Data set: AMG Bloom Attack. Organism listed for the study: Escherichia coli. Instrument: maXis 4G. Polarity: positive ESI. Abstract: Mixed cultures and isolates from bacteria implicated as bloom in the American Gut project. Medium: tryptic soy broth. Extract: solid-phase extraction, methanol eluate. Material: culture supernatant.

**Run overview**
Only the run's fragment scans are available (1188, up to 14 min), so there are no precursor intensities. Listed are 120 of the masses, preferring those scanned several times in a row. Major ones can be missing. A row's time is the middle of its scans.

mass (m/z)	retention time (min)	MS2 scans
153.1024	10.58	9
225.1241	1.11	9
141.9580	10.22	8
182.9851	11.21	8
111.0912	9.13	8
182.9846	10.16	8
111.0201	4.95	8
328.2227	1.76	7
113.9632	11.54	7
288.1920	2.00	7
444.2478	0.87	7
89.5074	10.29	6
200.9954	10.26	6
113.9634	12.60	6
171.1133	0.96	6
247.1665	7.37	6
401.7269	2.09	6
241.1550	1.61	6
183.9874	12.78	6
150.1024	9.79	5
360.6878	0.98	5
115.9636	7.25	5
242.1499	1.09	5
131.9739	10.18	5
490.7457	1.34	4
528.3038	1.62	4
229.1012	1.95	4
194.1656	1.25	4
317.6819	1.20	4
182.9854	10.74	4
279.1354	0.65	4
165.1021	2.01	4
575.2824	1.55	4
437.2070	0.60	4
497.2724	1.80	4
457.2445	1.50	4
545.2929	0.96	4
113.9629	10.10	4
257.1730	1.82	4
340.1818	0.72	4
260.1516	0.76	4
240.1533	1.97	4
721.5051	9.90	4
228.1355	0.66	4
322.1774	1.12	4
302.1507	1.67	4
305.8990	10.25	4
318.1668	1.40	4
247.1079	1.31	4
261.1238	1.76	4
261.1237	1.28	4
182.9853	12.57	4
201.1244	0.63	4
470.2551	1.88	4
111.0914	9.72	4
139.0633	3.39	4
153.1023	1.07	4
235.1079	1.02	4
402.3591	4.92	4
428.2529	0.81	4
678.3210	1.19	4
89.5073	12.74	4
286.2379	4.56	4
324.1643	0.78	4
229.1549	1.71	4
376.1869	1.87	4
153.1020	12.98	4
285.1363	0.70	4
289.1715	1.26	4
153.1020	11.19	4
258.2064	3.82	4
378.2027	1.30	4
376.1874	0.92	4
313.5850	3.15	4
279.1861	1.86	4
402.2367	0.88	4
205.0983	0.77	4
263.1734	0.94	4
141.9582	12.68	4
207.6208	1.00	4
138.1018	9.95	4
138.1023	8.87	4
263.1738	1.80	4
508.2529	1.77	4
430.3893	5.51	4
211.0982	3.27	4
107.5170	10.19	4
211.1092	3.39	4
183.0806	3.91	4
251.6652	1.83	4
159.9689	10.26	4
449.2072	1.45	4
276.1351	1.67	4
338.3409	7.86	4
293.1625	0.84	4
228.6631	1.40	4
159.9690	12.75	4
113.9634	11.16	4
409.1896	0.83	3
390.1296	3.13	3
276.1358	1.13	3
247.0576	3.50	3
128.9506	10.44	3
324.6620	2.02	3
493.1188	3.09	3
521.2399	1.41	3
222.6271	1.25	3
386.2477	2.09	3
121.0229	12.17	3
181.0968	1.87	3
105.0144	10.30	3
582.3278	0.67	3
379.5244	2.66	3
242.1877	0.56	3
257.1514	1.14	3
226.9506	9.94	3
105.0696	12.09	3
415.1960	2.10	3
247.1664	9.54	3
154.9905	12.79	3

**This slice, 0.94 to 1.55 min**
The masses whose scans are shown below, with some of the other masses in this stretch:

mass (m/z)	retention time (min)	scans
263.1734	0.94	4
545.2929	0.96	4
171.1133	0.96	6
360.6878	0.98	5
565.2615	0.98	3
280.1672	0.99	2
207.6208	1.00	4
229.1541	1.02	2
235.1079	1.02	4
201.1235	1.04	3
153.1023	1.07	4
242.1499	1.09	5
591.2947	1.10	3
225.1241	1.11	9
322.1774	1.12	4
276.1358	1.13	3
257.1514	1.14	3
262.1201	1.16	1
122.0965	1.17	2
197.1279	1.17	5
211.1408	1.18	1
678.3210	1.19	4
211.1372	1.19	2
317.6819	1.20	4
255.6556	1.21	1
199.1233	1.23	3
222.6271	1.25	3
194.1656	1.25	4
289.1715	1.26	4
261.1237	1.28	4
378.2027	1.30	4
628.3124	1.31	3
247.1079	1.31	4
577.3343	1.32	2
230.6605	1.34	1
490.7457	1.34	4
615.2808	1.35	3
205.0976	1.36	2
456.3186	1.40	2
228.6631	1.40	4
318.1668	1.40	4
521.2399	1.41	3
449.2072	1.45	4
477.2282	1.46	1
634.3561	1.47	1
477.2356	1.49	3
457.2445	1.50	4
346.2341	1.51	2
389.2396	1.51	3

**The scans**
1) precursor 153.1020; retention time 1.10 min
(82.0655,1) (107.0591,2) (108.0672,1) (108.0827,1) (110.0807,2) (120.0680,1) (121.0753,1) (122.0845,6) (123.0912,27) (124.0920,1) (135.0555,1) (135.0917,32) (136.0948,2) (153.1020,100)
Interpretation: C8H13N2O+; most likely C8H12N2O as [M+H]+. No structure assigned. Confidence 0.97.
Peak formulas, by exact mass: m/z 153.1020 C8H13N2O+ precursor; m/z 135.0917 C8H11N2+; m/z 123.0912 C7H11N2+; m/z 107.0591 C6H7N2+

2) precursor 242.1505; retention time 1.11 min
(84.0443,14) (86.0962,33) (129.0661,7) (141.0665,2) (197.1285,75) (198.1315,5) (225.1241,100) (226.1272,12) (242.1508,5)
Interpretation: Tentatively CC(C)CC1NC(=O)C(CCC(N)=O)NC1=O or a related isomer (C11H19N3O3, [M+H]+). Confidence 0.63. Likely class: Carboxylic acids and derivatives.
Peak formulas, by exact mass: m/z 242.1508 C11H20N3O3+ precursor; m/z 225.1241 C11H17N2O3+; m/z 197.1285 C10H17N2O2+; m/z 129.0661 C5H9N2O2+; m/z 86.0962 C5H12N+; m/z 84.0443 C4H6NO+

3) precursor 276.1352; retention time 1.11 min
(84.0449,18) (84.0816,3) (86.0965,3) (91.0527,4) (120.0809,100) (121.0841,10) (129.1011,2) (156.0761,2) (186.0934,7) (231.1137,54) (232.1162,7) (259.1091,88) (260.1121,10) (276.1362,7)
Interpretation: Ion formula C14H18N3O3+; adduct and structure open. Confidence 1.00. Likely class: Carboxylic acids and derivatives.
Peak formulas, by exact mass: m/z 276.1362 C14H18N3O3+ precursor; m/z 259.1091 C14H15N2O3+; m/z 231.1137 C13H15N2O2+; m/z 120.0809 C8H10N+; m/z 91.0527 C7H7+; m/z 84.0449 C4H6NO+

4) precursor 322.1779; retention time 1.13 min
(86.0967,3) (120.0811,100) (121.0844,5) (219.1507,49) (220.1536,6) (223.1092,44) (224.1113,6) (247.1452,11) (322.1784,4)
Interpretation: [M+H]+ of C16H23N3O4; probably Val-Phe-Gly, CC(C)C(N)C(=O)NC(Cc1ccccc1)C(=O)NCC(=O)O or a near isomer. Confidence 0.79. Likely class: Polypeptides.
Peak formulas, by exact mass: m/z 322.1784 C16H24N3O4+ precursor; m/z 247.1452 C14H19N2O2+; m/z 219.1507 C13H19N2O+; m/z 120.0811 C8H10N+

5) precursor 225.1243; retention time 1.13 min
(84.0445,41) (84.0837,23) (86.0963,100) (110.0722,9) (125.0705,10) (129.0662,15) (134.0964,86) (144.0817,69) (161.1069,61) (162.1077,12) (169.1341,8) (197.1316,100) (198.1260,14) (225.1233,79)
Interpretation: Comes out with scan 2, and together they fit one molecule, C11H19N3O3, as [M+H]+ there and [M+H-NH3]+ here. So this ion is probably C11H17N2O3+.
Peak formulas, by exact mass: m/z 225.1233 C11H17N2O3+ precursor; m/z 169.1341 C9H17N2O+; m/z 161.1069 C10H13N2+; m/z 144.0817 C10H10N+; m/z 134.0964 C9H12N+; m/z 129.0662 C5H9N2O2+; m/z 125.0705 C6H9N2O+; m/z 86.0963 C5H12N+; m/z 84.0445 C4H6NO+
Ranked candidates for C11H18N2O4 [M+H-H2O]+: Pyroglutamylleucine, CC(C)CC(NC(=O)C1CCC(=O)N1)C(=O)O, p=17%; CC(C)CC1NC(=O)C(CCC(=O)O)NC1=O, p=6%; 3-(5-butan-2-yl-3,6-dioxopiperazin-2-yl)propanoic acid, CCC(C)C1NC(=O)C(CCC(=O)O)NC1=O, p=4%; something else, p=73%

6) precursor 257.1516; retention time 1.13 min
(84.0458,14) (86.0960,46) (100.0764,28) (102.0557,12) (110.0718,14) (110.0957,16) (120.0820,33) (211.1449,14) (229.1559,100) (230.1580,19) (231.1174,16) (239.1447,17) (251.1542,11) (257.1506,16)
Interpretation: Tentative composition C12H21N2O4+. Confidence 0.58.
Peak formulas, by exact mass: m/z 257.1506 C12H21N2O4+ precursor; m/z 229.1559 C11H21N2O3+; m/z 211.1449 C11H19N2O2+; m/z 120.0820 C8H10N+; m/z 110.0957 C7H12N+; m/z 102.0557 C4H8NO2+; m/z 100.0764 C5H10NO+; m/z 86.0960 C5H12N+; m/z 84.0458 C4H6NO+

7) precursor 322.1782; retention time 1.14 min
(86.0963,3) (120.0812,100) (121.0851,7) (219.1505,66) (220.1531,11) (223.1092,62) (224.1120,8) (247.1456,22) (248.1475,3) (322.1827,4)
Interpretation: [M+H]+ of C16H23N3O4; probably Val-Phe-Gly, CC(C)C(N)C(=O)NC(Cc1ccccc1)C(=O)NCC(=O)O or a near isomer. Confidence 0.79. Likely class: Polypeptides.
Peak formulas, by exact mass: m/z 247.1456 C14H19N2O2+; m/z 219.1505 C13H19N2O+; m/z 120.0812 C8H10N+

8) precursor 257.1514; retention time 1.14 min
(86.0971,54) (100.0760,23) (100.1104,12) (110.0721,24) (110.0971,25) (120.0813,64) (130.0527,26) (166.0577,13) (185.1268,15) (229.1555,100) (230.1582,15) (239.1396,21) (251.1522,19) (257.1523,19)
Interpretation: Tentative composition C12H21N2O4+. Confidence 0.58.
Peak formulas, by exact mass: m/z 239.1396 C12H19N2O3+; m/z 229.1555 C11H21N2O3+; m/z 185.1268 C9H17N2O2+; m/z 120.0813 C8H10N+; m/z 110.0971 C7H12N+; m/z 100.1104 C6H14N+; m/z 100.0760 C5H10NO+; m/z 86.0971 C5H12N+

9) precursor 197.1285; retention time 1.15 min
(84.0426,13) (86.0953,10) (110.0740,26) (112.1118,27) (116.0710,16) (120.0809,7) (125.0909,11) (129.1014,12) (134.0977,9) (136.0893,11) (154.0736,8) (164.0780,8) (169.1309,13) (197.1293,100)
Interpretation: Tentative composition C10H17N2O2+. Confidence 0.58. Likely class: Carboxylic acids and derivatives.
Peak formulas, by exact mass: m/z 197.1293 C10H17N2O2+ precursor; m/z 134.0977 C9H12N+; m/z 129.1014 C6H13N2O+; m/z 120.0809 C8H10N+; m/z 116.0710 C5H10NO2+; m/z 112.1118 C7H14N+; m/z 86.0953 C5H12N+; m/z 84.0426 C4H6NO+

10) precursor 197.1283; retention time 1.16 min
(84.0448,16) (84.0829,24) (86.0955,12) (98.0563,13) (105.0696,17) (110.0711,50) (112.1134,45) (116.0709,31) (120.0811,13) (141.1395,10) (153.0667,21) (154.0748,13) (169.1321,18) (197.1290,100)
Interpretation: Tentative composition C10H17N2O2+. Confidence 0.86.
Peak formulas, by exact mass: m/z 197.1290 C10H17N2O2+ precursor; m/z 169.1321 C9H17N2O+; m/z 153.0667 C7H9N2O2+; m/z 141.1395 C8H17N2+; m/z 120.0811 C8H10N+; m/z 116.0709 C5H10NO2+; m/z 112.1134 C7H14N+; m/z 105.0696 C8H9+; m/z 86.0955 C5H12N+; m/z 84.0448 C4H6NO+

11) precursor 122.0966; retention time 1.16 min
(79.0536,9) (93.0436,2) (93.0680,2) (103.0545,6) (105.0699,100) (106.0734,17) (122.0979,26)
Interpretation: Ion formula C8H12N+; adduct and structure open. Confidence 1.00. Likely class: Benzene and substituted derivatives.
Peak formulas, by exact mass: m/z 105.0699 C8H9+; m/z 79.0536 C6H7+

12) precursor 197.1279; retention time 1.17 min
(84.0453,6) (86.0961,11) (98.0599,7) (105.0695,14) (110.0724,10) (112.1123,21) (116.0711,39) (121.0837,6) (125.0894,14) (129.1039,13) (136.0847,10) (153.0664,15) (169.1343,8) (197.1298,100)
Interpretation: Tentative composition C10H17N2O2+. A better scan would help confirm this. Confidence 0.84.
Peak formulas, by exact mass: m/z 197.1298 C10H17N2O2+ precursor; m/z 169.1343 C9H17N2O+; m/z 153.0664 C7H9N2O2+; m/z 116.0711 C5H10NO2+; m/z 112.1123 C7H14N+; m/z 105.0695 C8H9+; m/z 98.0599 C5H8NO+; m/z 86.0961 C5H12N+; m/z 84.0453 C4H6NO+

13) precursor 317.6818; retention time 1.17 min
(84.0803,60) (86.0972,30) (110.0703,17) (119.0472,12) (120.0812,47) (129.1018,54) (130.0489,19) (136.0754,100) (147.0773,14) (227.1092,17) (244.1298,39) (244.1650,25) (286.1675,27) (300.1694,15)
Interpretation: Fragments with one fitting formula: 86.0972 C5H12N+, 84.0803 C5H10N+. Possible markers: 86.0972 (leucine or isoleucine immonium), 84.0803 (lysine or pipecolate immonium). Formula: undetermined. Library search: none.

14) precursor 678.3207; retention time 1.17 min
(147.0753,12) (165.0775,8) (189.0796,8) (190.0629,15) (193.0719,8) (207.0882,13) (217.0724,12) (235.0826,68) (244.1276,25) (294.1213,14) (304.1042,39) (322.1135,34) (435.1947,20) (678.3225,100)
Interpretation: Tentative composition C29H44N9O10+. Confidence 0.84.
Peak formulas, by exact mass: m/z 678.3225 C29H44N9O10+ precursor; m/z 207.0882 C9H11N4O2+; m/z 190.0629 C14H8N+; m/z 165.0775 C7H9N4O+; m/z 147.0753 C5H11N2O3+

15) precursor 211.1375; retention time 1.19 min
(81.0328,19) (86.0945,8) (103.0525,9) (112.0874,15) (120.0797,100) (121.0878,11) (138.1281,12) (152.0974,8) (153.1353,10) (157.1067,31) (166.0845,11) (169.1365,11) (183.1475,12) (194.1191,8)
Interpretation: Losses from the precursor: 3 H2O to 157.1067. Fragments with one fitting formula: 138.1281 C9H16N+. Formula: undetermined. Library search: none.

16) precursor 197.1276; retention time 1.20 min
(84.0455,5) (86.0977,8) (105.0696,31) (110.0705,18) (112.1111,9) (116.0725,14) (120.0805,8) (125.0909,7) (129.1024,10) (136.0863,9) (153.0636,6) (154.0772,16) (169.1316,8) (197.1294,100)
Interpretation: Tentative composition C10H17N2O2+. Confidence 0.86.
Peak formulas, by exact mass: m/z 197.1294 C10H17N2O2+ precursor; m/z 169.1316 C9H17N2O+; m/z 129.1024 C6H13N2O+; m/z 120.0805 C8H10N+; m/z 112.1111 C7H14N+; m/z 105.0696 C8H9+; m/z 86.0977 C5H12N+; m/z 84.0455 C4H6NO+

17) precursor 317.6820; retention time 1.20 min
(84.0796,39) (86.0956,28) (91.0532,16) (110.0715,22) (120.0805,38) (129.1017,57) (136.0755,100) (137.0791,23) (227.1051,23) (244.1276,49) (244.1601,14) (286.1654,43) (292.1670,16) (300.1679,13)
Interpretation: Fragments with one fitting formula: 86.0956 C5H12N+, 84.0796 C5H10N+. Possible markers: 86.0956 (leucine or isoleucine immonium), 84.0796 (lysine or pipecolate immonium). Formula: undetermined. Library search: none.

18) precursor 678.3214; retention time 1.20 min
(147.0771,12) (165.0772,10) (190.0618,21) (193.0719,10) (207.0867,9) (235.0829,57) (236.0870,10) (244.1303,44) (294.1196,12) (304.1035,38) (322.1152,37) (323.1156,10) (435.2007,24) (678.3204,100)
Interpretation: Tentative composition C29H44N9O10+. Confidence 0.84.
Peak formulas, by exact mass: m/z 678.3204 C29H44N9O10+ precursor; m/z 165.0772 C7H9N4O+; m/z 147.0771 C5H11N2O3+

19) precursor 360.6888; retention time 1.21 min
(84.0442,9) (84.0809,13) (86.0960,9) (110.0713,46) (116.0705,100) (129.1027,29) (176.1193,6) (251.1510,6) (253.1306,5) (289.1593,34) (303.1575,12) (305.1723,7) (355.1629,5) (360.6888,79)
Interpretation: Fragments with one fitting formula: 116.0705 C5H10NO2+, 86.0960 C5H12N+, 84.0809 C5H10N+. Formula: undetermined. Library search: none.

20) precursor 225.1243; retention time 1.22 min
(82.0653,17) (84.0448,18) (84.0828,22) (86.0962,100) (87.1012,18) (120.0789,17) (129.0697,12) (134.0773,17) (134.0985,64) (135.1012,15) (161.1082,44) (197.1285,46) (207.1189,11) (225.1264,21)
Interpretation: Comes out with scan 2, and together they fit one molecule, C11H19N3O3, as [M+H]+ there and [M+H-NH3]+ here. The ion is then C11H17N2O3+.
Peak formulas, by exact mass: m/z 197.1285 C10H17N2O2+; m/z 161.1082 C10H13N2+; m/z 129.0697 C10H9+; m/z 120.0789 C8H10N+; m/z 86.0962 C5H12N+; m/z 84.0448 C4H6NO+; m/z 82.0653 C5H8N+

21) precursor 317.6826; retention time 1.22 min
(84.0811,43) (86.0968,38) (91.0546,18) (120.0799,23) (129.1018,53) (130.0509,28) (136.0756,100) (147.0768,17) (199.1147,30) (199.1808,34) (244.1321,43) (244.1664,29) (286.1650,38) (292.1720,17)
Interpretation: Fragments with one fitting formula: 91.0546 C7H7+, 86.0968 C5H12N+, 84.0811 C5H10N+. Possible markers: 91.0546 (benzyl or tropylium), 86.0968 (leucine or isoleucine immonium), 84.0811 (lysine or pipecolate immonium). Formula: undetermined. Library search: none.

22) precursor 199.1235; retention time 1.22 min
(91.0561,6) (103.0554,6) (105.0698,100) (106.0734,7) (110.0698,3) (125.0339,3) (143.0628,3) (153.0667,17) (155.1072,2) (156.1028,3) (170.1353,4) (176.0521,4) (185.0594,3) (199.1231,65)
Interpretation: C13H15N2+; most likely C13H14N2 as [M+H]+. No structure assigned. A better scan would help confirm this. Confidence 0.85.
Peak formulas, by exact mass: m/z 199.1231 C13H15N2+ precursor; m/z 105.0698 C8H9+; m/z 103.0554 C8H7+
Ranked candidates for C13H14N2 [M+H]+: N-(2-ethylphenyl)-1-(1H-pyrrol-2-yl)methanimine, CCc1ccccc1N=Cc1ccc[nH]1, p=11%; 1-[(3-methylphenyl)methyl]pyridin-4-imine, Cc1cccc(Cn2ccc(=N)cc2)c1, p=9%; 1-[(2-methylphenyl)methyl]pyridin-4-imine, Cc1ccccc1Cn1ccc(=N)cc1, p=9%; something else, p=71%

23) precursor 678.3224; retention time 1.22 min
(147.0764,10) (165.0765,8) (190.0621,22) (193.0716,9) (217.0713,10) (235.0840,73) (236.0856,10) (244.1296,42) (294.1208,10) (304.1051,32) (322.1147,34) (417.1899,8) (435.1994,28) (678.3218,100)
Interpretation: Tentative composition C29H44N9O10+. Confidence 0.84.
Peak formulas, by exact mass: m/z 678.3218 C29H44N9O10+ precursor; m/z 147.0764 C5H11N2O3+

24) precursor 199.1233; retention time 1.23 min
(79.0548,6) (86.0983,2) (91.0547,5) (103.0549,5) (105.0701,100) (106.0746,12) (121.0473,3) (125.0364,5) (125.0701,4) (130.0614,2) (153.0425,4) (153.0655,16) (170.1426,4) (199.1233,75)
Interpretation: C13H15N2+; most likely C13H14N2 as [M+H]+. No structure assigned. A better scan would help confirm this. Confidence 0.85.
Peak formulas, by exact mass: m/z 199.1233 C13H15N2+ precursor; m/z 105.0701 C8H9+; m/z 103.0549 C8H7+; m/z 91.0547 C7H7+; m/z 79.0548 C6H7+
Ranked candidates for C13H14N2 [M+H]+: N-(2-ethylphenyl)-1-(1H-pyrrol-2-yl)methanimine, CCc1ccccc1N=Cc1ccc[nH]1, p=11%; 1-[(3-methylphenyl)methyl]pyridin-4-imine, Cc1cccc(Cn2ccc(=N)cc2)c1, p=9%; 1-[(2-methylphenyl)methyl]pyridin-4-imine, Cc1ccccc1Cn1ccc(=N)cc1, p=9%; something else, p=71%

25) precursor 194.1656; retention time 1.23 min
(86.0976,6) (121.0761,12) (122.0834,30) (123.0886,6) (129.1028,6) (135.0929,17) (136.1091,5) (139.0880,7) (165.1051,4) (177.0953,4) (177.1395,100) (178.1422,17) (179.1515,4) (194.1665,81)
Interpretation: C11H20N3+; most likely C11H19N3 as [M+H]+. No structure assigned. A better scan would help confirm this. Confidence 0.87.
Peak formulas, by exact mass: m/z 194.1665 C11H20N3+ precursor; m/z 177.1395 C11H17N2+; m/z 135.0929 C8H11N2+; m/z 121.0761 C7H9N2+; m/z 86.0976 C5H12N+

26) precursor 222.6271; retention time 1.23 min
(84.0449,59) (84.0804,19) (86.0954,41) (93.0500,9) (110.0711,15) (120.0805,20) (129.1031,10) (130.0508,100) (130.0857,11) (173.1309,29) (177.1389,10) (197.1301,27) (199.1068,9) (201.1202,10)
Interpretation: Formula: undetermined. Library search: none.

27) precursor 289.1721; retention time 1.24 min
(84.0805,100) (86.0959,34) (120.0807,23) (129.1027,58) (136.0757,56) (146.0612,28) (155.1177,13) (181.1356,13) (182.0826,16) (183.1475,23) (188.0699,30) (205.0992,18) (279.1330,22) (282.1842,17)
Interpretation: Fragments with one fitting formula: 120.0807 C8H10N+, 86.0959 C5H12N+, 84.0805 C5H10N+. Possible markers: 120.0807 (phenylalanine immonium), 86.0959 (leucine or isoleucine immonium), 84.0805 (lysine or pipecolate immonium). Formula: undetermined. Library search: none.

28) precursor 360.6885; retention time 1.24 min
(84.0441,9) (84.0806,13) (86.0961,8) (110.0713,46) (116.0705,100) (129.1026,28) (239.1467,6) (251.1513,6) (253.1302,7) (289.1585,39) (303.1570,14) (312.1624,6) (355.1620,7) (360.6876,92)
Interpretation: Fragments with one fitting formula: 116.0705 C5H10NO2+, 86.0961 C5H12N+, 84.0806 C5H10N+. Formula: undetermined. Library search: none.

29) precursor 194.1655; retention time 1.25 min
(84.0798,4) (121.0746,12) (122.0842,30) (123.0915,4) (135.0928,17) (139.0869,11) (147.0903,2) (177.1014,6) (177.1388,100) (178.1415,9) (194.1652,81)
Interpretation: C11H20N3+; most likely C11H19N3 as [M+H]+. No structure assigned. Confidence 0.87. Likely class: Diazines.
Peak formulas, by exact mass: m/z 194.1652 C11H20N3+ precursor; m/z 177.1388 C11H17N2+; m/z 135.0928 C8H11N2+; m/z 121.0746 C7H9N2+

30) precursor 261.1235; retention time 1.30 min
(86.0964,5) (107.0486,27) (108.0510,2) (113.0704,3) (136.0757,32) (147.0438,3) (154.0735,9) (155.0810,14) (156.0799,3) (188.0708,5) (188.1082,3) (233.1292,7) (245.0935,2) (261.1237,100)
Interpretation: Tentative: cyclo(tyrosyl-prolyl) (C14H16N2O3, [M+H]+), c1(CC2N=C(O)C3CCCN3C2=O)ccc(O)cc1, or a close isomer. (Organic acids and derivatives / Carboxylic acids and derivatives).
Peak formulas, by exact mass: m/z 261.1237 C14H17N2O3+ precursor; m/z 233.1292 C13H17N2O2+; m/z 188.1082 C12H14NO+; m/z 155.0810 C7H11N2O2+; m/z 147.0438 C9H7O2+; m/z 136.0757 C8H10NO+; m/z 113.0704 C5H9N2O+; m/z 107.0486 C7H7O+

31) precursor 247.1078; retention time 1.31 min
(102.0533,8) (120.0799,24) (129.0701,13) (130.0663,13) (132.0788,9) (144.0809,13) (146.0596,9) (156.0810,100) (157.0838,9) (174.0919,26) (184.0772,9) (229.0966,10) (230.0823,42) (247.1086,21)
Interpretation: Ion formula C13H15N2O3+; adduct and structure open. Confidence 1.00.
Peak formulas, by exact mass: m/z 247.1086 C13H15N2O3+ precursor; m/z 230.0823 C13H12NO3+; m/z 229.0966 C13H13N2O2+; m/z 184.0772 C12H10NO+; m/z 174.0919 C11H12NO+; m/z 156.0810 C11H10N+; m/z 146.0596 C9H8NO+; m/z 144.0809 C10H10N+; m/z 132.0788 C9H10N+; m/z 130.0663 C9H8N+; m/z 129.0701 C10H9+; m/z 120.0799 C8H10N+; m/z 102.0533 C4H8NO2+

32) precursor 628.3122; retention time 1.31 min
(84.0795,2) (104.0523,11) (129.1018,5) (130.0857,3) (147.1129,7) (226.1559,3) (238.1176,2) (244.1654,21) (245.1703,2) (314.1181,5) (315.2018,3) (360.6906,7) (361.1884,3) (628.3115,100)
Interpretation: C27H46N7O8S+; most likely C27H45N7O8S as [M+H]+. No structure assigned. Confidence 0.93. Likely class: Polypeptides.
Peak formulas, by exact mass: m/z 628.3115 C27H46N7O8S+ precursor; m/z 315.2018 C14H27N4O4+; m/z 244.1654 C11H22N3O3+; m/z 238.1176 C11H16N3O3+; m/z 147.1129 C6H15N2O2+; m/z 130.0857 C6H12NO2+; m/z 129.1018 C6H13N2O+; m/z 104.0523 C4H10NS+; m/z 84.0795 C5H10N+
Ranked candidates for C27H45N7O8S [M+H]+: CSCCC(NC(=O)C(C)NC(=O)C1CCC(=O)N1)C(=O)NC(C)C(=O)N1CCCC1C(=O)NC(CCCCN)C(=O)O (in silico), p=20%; something else, p=80%

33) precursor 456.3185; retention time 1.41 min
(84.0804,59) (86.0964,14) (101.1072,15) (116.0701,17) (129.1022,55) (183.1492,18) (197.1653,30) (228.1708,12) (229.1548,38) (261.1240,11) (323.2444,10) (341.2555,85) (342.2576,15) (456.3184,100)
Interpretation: C22H42N5O5+; most likely C22H41N5O5 as [M+H]+. No structure assigned. Confidence 0.99.
Peak formulas, by exact mass: m/z 456.3184 C22H42N5O5+ precursor; m/z 341.2555 C17H33N4O3+; m/z 323.2444 C17H31N4O2+; m/z 229.1548 C11H21N2O3+; m/z 228.1708 C11H22N3O2+; m/z 197.1653 C11H21N2O+; m/z 183.1492 C10H19N2O+; m/z 129.1022 C6H13N2O+; m/z 116.0701 C5H10NO2+; m/z 101.1072 C5H13N2+; m/z 86.0964 C5H12N+; m/z 84.0804 C5H10N+
Ranked candidates for C22H41N5O5 [M+H]+: CC(C)CC(NC(=O)C(NC(=O)C(N)CCCCN)C(C)C)C(=O)N1CCCC1C(=O)O (in silico), p=9%; CCC(C)C(NC(=O)C(NC(=O)C(N)CCCCN)C(C)C)C(=O)N1CCCC1C(=O)O (in silico), p=3%; something else, p=88%

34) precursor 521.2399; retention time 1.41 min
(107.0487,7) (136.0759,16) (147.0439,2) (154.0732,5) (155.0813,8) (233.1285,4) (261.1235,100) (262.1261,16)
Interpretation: Ion formula C28H33N4O6+; adduct and structure open. Confidence 1.00. Likely class: Carboxylic acids and derivatives.
Peak formulas, by exact mass: m/z 261.1235 C14H17N2O3+; m/z 233.1285 C13H17N2O2+; m/z 155.0813 C7H11N2O2+; m/z 136.0759 C8H10NO+; m/z 107.0487 C7H7O+

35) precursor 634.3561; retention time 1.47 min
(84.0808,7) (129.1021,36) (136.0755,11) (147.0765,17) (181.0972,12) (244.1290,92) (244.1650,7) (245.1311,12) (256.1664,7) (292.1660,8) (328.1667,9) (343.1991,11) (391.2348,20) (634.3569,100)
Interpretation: C30H48N7O8+; most likely C30H47N7O8 as [M+H]+. No structure assigned. Confidence 0.96. Likely class: Carboxylic acids and derivatives.
Peak formulas, by exact mass: m/z 634.3569 C30H48N7O8+ precursor; m/z 244.1650 C11H22N3O3+; m/z 181.0972 C9H13N2O2+; m/z 147.0765 C5H11N2O3+; m/z 136.0755 C8H10NO+; m/z 129.1021 C6H13N2O+; m/z 84.0808 C5H10N+
Ranked candidates for C30H47N7O8 [M+H]+: CC(C)C(NC(=O)C(CCCCN)NC(=O)C(N)Cc1ccc(O)cc1)C(=O)N1CCCC1C(=O)NC(CCC(N)=O)C(=O)O (in silico), p=21%; CC(C)C(NC(=O)C(Cc1ccc(O)cc1)NC(=O)C(N)CCCCN)C(=O)N1CCCC1C(=O)NC(CCC(N)=O)C(=O)O (in silico), p=4%; something else, p=75%

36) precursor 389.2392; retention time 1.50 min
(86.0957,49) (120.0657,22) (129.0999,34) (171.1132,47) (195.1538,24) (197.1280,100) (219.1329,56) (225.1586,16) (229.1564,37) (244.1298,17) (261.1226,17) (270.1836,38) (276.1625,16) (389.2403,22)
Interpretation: C17H33N4O6+; most likely C17H32N4O6 as [M+H]+. No structure assigned. Confidence 0.95. Likely class: Polypeptides.
Peak formulas, by exact mass: m/z 389.2403 C17H33N4O6+ precursor; m/z 261.1226 C14H17N2O3+; m/z 244.1298 C10H18N3O4+; m/z 225.1586 C12H21N2O2+; m/z 219.1329 C9H19N2O4+; m/z 197.1280 C10H17N2O2+; m/z 171.1132 C8H15N2O2+; m/z 120.0657 C4H10NO3+; m/z 86.0957 C5H12N+

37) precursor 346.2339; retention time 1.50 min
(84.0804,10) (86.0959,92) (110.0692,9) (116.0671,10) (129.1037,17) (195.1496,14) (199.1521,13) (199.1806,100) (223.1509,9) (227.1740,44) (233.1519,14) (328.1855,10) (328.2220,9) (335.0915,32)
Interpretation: C16H32N3O5+; most likely C16H31N3O5 as [M+H]+. No structure assigned. Confidence 0.95. Likely class: Polypeptides.
Peak formulas, by exact mass: m/z 328.2220 C16H30N3O4+; m/z 233.1519 C15H21O2+; m/z 227.1740 C12H23N2O2+; m/z 199.1806 C11H23N2O+; m/z 195.1496 C11H19N2O+; m/z 86.0959 C5H12N+; m/z 84.0804 C5H10N+

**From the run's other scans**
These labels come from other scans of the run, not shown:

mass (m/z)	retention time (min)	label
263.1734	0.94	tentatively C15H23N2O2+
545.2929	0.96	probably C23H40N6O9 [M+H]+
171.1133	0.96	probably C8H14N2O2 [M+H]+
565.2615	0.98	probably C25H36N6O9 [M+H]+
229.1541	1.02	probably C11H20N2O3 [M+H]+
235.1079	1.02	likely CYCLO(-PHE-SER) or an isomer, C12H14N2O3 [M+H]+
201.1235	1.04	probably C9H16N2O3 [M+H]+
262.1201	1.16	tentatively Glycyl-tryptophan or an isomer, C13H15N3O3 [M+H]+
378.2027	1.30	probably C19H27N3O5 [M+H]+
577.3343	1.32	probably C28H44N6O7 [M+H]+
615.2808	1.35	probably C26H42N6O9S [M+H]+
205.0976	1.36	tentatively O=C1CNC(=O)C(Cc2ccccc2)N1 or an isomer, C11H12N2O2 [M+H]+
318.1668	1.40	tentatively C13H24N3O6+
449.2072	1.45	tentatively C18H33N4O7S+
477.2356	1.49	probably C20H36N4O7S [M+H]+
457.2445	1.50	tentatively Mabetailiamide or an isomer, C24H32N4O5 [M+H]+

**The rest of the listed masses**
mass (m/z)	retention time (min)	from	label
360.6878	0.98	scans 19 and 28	unknown
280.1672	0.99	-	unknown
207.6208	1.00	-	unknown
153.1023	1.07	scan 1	probably C8H12N2O [M+H]+
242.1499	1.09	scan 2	tentatively CC(C)CC1NC(=O)C(CCC(N)=O)NC1=O or an isomer, C11H19N3O3 [M+H]+
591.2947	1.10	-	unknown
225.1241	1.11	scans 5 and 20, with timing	probably [M+H-NH3]+ of the molecule that gives 242.1499 (tentatively CC(C)CC1NC(=O)C(CCC(N)=O)NC1=O or an isomer)
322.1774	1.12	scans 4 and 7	likely Val-Phe-Gly or an isomer, C16H23N3O4 [M+H]+
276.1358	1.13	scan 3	C14H18N3O3+
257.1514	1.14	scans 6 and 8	tentatively C12H21N2O4+
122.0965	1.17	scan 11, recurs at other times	C8H12N+ (perhaps background, or a peak's tail)
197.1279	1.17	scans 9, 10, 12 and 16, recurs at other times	tentatively C10H17N2O2+ (perhaps background, or a peak's tail)
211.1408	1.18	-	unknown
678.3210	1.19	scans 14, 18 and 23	tentatively C29H44N9O10+
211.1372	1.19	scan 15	unknown
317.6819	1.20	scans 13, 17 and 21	unknown
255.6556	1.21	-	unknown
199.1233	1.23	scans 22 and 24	probably C13H14N2 [M+H]+
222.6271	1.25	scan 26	unknown
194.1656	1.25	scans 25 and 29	probably C11H19N3 [M+H]+
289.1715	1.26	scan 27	unknown
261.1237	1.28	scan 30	tentatively cyclo(tyrosyl-prolyl) or an isomer, C14H16N2O3 [M+H]+
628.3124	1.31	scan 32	probably C27H45N7O8S [M+H]+
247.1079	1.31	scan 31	C13H15N2O3+
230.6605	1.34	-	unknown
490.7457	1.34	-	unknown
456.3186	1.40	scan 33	probably C22H41N5O5 [M+H]+
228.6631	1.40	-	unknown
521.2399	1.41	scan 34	C28H33N4O6+
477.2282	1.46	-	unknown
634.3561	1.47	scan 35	probably C30H47N7O8 [M+H]+
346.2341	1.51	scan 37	probably C16H31N3O5 [M+H]+
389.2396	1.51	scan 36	probably C17H32N4O6 [M+H]+

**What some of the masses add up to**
- At 1.09 min, 2 masses probably come from one molecule, tentatively CC(C)CC1NC(=O)C(CCC(N)=O)NC1=O or an isomer (C11H19N3O3): 242.1499 [M+H]+ and 225.1241 [M+H-NH3]+.